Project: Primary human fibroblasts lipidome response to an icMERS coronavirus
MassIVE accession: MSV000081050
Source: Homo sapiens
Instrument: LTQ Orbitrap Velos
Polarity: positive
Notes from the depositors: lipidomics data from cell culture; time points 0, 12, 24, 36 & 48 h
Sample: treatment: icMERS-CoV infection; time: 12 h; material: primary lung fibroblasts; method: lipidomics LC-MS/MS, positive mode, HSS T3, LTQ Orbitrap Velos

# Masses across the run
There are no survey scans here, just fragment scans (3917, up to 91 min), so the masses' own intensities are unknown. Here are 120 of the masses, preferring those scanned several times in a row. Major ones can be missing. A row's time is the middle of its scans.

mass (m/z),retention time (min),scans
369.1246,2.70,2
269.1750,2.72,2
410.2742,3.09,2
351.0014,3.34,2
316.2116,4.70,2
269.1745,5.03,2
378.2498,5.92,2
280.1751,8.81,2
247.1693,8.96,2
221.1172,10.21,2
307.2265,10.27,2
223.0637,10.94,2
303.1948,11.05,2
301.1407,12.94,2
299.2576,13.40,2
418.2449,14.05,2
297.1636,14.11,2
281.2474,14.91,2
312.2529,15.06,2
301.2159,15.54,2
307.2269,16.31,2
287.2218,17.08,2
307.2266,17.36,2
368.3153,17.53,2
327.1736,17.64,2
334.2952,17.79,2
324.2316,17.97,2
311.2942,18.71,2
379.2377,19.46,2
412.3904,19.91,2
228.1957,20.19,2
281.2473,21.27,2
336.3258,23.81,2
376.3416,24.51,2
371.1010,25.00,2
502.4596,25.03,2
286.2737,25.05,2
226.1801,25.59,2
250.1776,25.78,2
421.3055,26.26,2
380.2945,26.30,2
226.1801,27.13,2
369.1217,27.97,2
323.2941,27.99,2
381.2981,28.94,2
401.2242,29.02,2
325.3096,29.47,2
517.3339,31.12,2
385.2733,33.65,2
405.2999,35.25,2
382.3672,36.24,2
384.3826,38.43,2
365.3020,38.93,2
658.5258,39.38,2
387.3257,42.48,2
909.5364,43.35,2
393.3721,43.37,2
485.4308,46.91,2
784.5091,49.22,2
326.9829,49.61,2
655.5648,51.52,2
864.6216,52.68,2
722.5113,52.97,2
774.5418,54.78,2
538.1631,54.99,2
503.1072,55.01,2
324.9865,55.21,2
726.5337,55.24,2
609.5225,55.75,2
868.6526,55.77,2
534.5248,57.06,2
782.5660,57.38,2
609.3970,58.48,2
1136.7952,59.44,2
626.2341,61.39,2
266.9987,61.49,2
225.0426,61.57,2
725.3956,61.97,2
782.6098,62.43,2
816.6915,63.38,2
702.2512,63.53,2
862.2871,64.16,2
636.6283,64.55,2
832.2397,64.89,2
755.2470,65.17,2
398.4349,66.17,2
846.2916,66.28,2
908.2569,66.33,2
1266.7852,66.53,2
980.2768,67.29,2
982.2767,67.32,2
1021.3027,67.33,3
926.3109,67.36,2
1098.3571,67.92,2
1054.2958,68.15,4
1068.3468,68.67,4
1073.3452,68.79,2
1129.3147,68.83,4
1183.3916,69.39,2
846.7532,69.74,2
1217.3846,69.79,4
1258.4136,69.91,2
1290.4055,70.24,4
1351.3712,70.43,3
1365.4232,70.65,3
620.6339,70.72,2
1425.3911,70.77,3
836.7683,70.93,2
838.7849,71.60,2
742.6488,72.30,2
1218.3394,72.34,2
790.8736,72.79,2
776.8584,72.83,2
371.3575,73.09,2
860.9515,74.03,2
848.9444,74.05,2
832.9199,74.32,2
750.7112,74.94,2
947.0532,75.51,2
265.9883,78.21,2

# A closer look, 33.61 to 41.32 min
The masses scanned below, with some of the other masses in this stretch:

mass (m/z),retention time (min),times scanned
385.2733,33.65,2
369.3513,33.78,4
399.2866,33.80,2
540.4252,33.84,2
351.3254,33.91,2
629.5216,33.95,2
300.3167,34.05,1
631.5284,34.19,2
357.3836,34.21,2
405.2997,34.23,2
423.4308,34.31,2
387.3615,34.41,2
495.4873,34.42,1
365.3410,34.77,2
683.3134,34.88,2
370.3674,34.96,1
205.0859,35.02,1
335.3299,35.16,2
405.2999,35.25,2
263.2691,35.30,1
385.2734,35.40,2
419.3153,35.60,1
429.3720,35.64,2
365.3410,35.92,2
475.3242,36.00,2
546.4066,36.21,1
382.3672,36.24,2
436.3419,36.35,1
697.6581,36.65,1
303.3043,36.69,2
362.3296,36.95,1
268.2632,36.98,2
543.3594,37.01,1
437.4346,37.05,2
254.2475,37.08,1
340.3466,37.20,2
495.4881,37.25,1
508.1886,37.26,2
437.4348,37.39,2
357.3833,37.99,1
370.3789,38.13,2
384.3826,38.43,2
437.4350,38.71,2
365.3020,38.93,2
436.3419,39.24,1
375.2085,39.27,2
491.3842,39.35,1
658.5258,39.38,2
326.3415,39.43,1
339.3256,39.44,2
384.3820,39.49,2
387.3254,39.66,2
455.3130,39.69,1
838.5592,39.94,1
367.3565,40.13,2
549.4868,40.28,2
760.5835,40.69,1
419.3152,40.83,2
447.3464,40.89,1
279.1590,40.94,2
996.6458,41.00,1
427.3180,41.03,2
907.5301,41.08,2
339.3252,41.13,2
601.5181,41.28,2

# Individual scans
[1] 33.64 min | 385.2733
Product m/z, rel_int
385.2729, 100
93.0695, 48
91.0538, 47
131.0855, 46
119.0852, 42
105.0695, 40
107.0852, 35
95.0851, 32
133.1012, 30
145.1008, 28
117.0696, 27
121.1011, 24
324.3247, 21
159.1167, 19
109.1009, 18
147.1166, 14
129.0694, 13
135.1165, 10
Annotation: Composition C25H37O3+; not identified further. Estimated probability 1.00.
Fragment ions:
m/z 385.2729 precursor
m/z 159.1167 C12H15+
m/z 147.1166 C11H15+
m/z 145.1008 C11H13+
m/z 135.1165 C10H15+
m/z 133.1012 C10H13+
m/z 131.0855 C10H11+
m/z 129.0694 C10H9+
m/z 121.1011 C9H13+
m/z 119.0852 C9H11+
m/z 117.0696 C9H9+
m/z 109.1009 C8H13+
m/z 107.0852 C8H11+
m/z 105.0695 C8H9+
m/z 95.0851 C7H11+
m/z 93.0695 C7H9+
m/z 91.0538 C7H7+

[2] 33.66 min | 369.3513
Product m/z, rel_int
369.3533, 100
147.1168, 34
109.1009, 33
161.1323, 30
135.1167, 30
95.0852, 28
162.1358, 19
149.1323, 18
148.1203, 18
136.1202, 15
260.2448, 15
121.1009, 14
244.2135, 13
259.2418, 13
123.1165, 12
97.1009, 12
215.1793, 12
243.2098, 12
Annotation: Composition C27H45+; not identified further. Estimated probability 0.99.
Fragment ions:
m/z 369.3533 precursor
m/z 259.2418 C19H31+
m/z 243.2098 C18H27+
m/z 215.1793 C16H23+
m/z 161.1323 C12H17+
m/z 149.1323 C11H17+
m/z 147.1168 C11H15+
m/z 135.1167 C10H15+
m/z 123.1165 C9H15+
m/z 121.1009 C9H13+
m/z 109.1009 C8H13+
m/z 97.1009 C7H13+
m/z 95.0852 C7H11+

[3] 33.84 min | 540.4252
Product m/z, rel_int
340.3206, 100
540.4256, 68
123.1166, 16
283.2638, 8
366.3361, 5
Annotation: Likely formula C31H57NO6 ([M+H]+, ion C31H58NO6+). Estimated probability 0.91. Class: Fatty Acyls.
Fragment ions:
m/z 540.4256 precursor
m/z 366.3361 C23H44NO2+
m/z 340.3206 C21H42NO2+
m/z 283.2638 C18H35O2+
m/z 123.1166 C9H15+
Candidates for C31H57NO6 [M+H]+, with the chance of each:
CCCCCCCCCCCCCCCC(=O)OCCN1C(C)(C)CC(OC(=O)CCC(=O)O)CC1(C)C (in silico), p=0.22
not listed, p=0.78

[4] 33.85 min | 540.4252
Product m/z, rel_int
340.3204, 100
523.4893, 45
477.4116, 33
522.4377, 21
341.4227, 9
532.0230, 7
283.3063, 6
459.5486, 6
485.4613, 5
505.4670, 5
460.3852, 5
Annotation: Ion formula probably C31H58NO6+. Estimated probability 0.80.
Fragment ions:
m/z 340.3204 C21H42NO2+

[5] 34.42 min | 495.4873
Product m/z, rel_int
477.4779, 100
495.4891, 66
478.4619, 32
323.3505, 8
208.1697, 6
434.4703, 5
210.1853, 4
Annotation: Likely formula C31H62N2O2 ([M+H]+, ion C31H63N2O2+). Estimated probability 0.91.
Fragment ions:
m/z 495.4891 precursor
m/z 478.4619 C31H60NO2+
m/z 477.4779 C31H61N2O+
m/z 434.4703 C30H60N+
m/z 210.1853 C13H24NO+
m/z 208.1697 C13H22NO+

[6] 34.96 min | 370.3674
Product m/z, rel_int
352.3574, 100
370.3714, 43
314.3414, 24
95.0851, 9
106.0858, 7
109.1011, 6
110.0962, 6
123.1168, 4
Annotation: Likely formula C23H47NO2 ([M+H]+, ion C23H48NO2+). Estimated probability 0.75.
Fragment ions:
m/z 370.3714 precursor
m/z 352.3574 C23H46NO+
m/z 314.3414 C20H44NO+
m/z 123.1168 C9H15+
m/z 110.0962 C7H12N+
m/z 109.1011 C8H13+
m/z 106.0858 C4H12NO2+
m/z 95.0851 C7H11+

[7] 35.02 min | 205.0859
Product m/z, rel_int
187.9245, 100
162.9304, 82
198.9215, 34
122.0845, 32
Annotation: Ion formula probably C12H13O3+. Possibly formed in the source.

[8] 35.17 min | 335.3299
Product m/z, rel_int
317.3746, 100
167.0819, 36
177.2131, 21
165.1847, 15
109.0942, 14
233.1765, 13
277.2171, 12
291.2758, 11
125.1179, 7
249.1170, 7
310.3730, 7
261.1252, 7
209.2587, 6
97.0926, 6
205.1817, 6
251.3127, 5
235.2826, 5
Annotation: Composition C23H43O+; not identified further. This scan alone may not settle the call. Much of the strong signal is not assigned to this ion.

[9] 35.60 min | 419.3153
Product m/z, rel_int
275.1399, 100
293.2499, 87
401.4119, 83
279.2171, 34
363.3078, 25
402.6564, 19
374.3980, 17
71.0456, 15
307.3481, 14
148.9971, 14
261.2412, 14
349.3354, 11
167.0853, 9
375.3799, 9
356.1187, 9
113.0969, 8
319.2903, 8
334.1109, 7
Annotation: Ion formula probably C26H43O4+. Much of the strong signal is not assigned to this ion.

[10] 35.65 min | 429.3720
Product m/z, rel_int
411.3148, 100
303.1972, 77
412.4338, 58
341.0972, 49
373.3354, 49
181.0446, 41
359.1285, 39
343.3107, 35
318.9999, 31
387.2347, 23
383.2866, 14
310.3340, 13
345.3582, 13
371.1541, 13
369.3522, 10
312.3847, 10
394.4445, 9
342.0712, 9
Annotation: Losses from the precursor: C2H4O2 to 369.3522.

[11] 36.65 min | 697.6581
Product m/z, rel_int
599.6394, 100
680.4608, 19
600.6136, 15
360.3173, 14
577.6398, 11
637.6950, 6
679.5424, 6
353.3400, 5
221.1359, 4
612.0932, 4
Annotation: Composition C44H86N2NaO2+; not identified further. This ion alone may not settle the call.

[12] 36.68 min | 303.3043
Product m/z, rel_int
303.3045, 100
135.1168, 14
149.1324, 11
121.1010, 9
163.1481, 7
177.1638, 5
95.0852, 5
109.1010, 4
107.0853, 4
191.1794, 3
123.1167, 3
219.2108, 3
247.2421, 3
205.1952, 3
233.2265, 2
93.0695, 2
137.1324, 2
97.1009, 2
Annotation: Composition C22H39+; not identified further. Estimated probability 1.00.
Fragment ions:
m/z 303.3045 precursor
m/z 247.2421 C18H31+
m/z 233.2265 C17H29+
m/z 219.2108 C16H27+
m/z 205.1952 C15H25+
m/z 191.1794 C14H23+
m/z 177.1638 C13H21+
m/z 163.1481 C12H19+
m/z 149.1324 C11H17+
m/z 137.1324 C10H17+
m/z 135.1168 C10H15+
m/z 123.1167 C9H15+
m/z 121.1010 C9H13+
m/z 109.1010 C8H13+
m/z 107.0853 C8H11+
m/z 97.1009 C7H13+
m/z 95.0852 C7H11+
m/z 93.0695 C7H9+

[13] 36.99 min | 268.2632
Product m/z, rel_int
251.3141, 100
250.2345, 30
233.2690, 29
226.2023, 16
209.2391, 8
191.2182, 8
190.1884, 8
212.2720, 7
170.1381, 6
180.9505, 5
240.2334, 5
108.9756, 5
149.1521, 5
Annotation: Ion formula probably C17H34NO+. Much of the strong signal is not assigned to this ion.

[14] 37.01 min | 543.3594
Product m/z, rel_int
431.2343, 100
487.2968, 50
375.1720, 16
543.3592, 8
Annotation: Likely formula C33H51O4P ([M+H]+, ion C33H52O4P+). Estimated probability 0.91.
Fragment ions:
m/z 543.3592 precursor
m/z 487.2968 C29H44O4P+
m/z 431.2343 C25H36O4P+
m/z 375.1720 C21H28O4P+
Candidates for C33H51O4P [M+H]+, with the chance of each:
CCC(C)OP1(=O)Oc2c(cc(C(C)(C)C)cc2C(C)(C)C)Cc2cc(C(C)(C)C)cc(C(C)(C)C)c2O1, p=0.11
not listed, p=0.89

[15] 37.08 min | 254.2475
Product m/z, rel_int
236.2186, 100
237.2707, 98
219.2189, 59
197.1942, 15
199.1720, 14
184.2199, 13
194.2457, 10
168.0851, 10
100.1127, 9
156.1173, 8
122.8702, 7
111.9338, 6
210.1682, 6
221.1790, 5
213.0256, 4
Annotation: Composition C16H32NO+; not identified further. This scan alone may not settle the call. Much of the strong signal is not assigned to this ion.

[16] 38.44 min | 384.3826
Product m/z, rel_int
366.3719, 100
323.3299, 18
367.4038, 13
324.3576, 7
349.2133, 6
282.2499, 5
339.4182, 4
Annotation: Composition C24H50NO2+; not identified further. Estimated probability 0.97.
Fragment ions:
m/z 366.3719 C24H48NO+
m/z 323.3299 C22H43O+

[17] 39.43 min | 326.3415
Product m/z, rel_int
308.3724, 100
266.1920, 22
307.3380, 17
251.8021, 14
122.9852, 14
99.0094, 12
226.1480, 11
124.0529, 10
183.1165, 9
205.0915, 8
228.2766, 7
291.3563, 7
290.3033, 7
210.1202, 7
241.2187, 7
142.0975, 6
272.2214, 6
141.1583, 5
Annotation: Unassigned.

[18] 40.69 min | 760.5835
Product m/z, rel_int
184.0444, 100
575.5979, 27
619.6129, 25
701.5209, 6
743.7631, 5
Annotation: Composition C42H83NO8P+; not identified further. This scan alone may not settle the call.

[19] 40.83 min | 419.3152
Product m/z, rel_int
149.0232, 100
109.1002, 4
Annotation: Likely formula C26H42O4 ([M+H]+, ion C26H43O4+). Estimated probability 0.86. Class: Benzene and substituted derivatives.
Fragment ions:
m/z 149.0232 C8H5O3+
m/z 109.1002 C8H13+

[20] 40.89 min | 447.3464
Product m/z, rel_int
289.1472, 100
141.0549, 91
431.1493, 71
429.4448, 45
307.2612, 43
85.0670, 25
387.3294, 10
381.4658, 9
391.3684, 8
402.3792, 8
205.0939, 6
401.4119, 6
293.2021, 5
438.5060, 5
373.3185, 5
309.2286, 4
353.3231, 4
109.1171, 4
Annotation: Ion formula probably C28H47O4+. Much of the strong signal is not assigned to this ion.

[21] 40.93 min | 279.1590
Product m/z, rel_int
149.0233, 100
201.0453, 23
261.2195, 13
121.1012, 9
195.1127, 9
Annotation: [M+H]+ of C16H22O4; a weak lead is Dibutyl phthalate, CCCCOC(=O)c1ccccc1C(=O)OCCCC or something close to it. Estimated probability 0.52. Class: Benzene and substituted derivatives.
Fragment ions:
m/z 149.0233 C8H5O3+
m/z 121.1012 C9H13+
Candidates for C16H22O4 [M+H]+, with the chance of each:
Dibutyl phthalate, CCCCOC(=O)c1ccccc1C(=O)OCCCC, p=0.34
Diisobutyl phthalate, CC(C)COC(=O)c1ccccc1C(=O)OCC(C)C, p=0.09
Octyl hydrogen phthalate, CCCCCCCCOC(=O)c1ccccc1C(=O)O, p=0.05
not listed, p=0.52

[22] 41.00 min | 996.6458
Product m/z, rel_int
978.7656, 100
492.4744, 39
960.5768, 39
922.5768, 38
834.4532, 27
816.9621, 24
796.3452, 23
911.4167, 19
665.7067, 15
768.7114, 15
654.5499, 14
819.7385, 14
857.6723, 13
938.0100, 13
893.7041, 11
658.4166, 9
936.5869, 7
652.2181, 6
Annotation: Ion formula probably C50H94NO18+. Much of the strong signal is not assigned to this ion.

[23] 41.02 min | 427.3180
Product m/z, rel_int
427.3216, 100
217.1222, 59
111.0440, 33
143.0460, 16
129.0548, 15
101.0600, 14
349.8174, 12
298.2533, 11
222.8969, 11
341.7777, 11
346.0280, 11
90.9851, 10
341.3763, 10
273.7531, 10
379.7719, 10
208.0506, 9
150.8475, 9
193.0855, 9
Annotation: Fragments with one fitting formula: 129.0548 C6H9O3+, 111.0440 C6H7O2+, 101.0600 C5H9O2+. Candidate ion formulas, none certain: C26H44NaO3+, score 0.09.

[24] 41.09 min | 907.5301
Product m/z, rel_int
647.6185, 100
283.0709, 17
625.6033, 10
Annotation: Composition C47H81NaO13P+; not identified further. This scan alone may not settle the call.

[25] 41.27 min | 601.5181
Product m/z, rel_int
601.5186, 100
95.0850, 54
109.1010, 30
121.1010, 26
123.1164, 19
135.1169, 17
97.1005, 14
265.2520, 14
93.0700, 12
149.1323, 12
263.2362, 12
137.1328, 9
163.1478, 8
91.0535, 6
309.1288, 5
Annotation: Likely formula C39H70O5 ([M+H-H2O]+, ion C39H69O4+). Estimated probability 0.80.
Fragment ions:
m/z 601.5186 precursor
m/z 265.2520 C18H33O+
m/z 263.2362 C18H31O+
m/z 163.1478 C12H19+
m/z 149.1323 C11H17+
m/z 137.1328 C10H17+
m/z 135.1169 C10H15+
m/z 123.1164 C9H15+
m/z 121.1010 C9H13+
m/z 109.1010 C8H13+
m/z 97.1005 C7H13+
m/z 95.0850 C7H11+
m/z 93.0700 C7H9+
m/z 91.0535 C7H7+

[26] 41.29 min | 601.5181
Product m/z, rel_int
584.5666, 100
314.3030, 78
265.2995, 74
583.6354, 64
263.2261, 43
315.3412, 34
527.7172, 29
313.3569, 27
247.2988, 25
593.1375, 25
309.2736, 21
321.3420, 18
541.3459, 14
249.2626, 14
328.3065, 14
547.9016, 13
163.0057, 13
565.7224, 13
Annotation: Ion formula probably C39H69O4+. This scan alone may not settle the call. Much of the strong signal is not assigned to this ion.

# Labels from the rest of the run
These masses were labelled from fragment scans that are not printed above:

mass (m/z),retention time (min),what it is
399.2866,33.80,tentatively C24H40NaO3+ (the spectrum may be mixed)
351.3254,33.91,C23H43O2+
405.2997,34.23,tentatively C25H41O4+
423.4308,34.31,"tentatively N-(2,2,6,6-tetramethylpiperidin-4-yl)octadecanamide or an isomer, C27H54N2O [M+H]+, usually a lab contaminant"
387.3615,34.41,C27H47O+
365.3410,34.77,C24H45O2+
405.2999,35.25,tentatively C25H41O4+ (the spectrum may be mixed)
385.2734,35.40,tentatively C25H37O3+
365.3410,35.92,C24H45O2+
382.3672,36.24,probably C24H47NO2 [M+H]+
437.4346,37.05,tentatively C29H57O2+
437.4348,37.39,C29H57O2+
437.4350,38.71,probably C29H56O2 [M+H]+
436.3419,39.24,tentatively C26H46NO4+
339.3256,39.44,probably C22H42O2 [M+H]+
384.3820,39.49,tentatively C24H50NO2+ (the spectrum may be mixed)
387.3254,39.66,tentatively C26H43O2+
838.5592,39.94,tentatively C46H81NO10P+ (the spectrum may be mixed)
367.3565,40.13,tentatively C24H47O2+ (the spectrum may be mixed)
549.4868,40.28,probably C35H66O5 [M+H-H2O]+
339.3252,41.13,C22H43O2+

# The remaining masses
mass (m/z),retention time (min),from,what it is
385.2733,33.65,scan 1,C25H37O3+
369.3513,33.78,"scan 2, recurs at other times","C27H45+ (perhaps background, or a peak's tail)"
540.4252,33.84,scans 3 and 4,probably C31H57NO6 [M+H]+
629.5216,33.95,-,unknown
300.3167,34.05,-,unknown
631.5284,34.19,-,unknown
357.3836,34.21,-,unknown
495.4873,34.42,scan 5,probably C31H62N2O2 [M+H]+
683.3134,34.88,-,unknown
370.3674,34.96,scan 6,probably C23H47NO2 [M+H]+
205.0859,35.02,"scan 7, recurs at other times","tentatively C12H13O3+ (perhaps background, or a peak's tail)"
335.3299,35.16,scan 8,probably C23H43O+ (the spectrum may be mixed)
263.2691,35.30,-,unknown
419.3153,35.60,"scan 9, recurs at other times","tentatively C26H43O4+ (the spectrum may be mixed) (perhaps background, or a peak's tail)"
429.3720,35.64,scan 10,unknown
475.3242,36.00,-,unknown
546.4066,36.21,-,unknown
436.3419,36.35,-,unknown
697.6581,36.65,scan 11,probably C44H86N2NaO2+
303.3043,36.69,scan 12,C22H39+
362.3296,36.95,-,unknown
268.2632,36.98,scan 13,tentatively C17H34NO+ (the spectrum may be mixed)
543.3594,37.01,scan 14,probably C33H51O4P [M+H]+
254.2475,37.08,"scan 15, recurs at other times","probably C16H32NO+ (the spectrum may be mixed) (perhaps background, or a peak's tail)"
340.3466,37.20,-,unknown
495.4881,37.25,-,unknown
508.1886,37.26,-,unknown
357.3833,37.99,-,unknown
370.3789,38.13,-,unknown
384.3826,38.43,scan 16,C24H50NO2+
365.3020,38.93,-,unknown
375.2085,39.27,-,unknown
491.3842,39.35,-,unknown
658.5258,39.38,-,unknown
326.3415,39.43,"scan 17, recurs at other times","unknown (perhaps background, or a peak's tail)"
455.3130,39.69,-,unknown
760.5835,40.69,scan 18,probably C42H83NO8P+
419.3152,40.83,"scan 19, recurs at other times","probably C26H42O4 [M+H]+ (perhaps background, or a peak's tail)"
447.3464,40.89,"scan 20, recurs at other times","tentatively C28H47O4+ (the spectrum may be mixed) (perhaps background, or a peak's tail)"
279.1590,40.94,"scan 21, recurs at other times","tentatively Dibutyl phthalate or an isomer, C16H22O4 [M+H]+, usually a lab contaminant (perhaps background, or a peak's tail)"
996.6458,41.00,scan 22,tentatively C50H94NO18+ (the spectrum may be mixed)
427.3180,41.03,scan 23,unknown
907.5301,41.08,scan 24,probably C47H81NaO13P+
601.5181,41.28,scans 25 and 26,probably C39H70O5 [M+H-H2O]+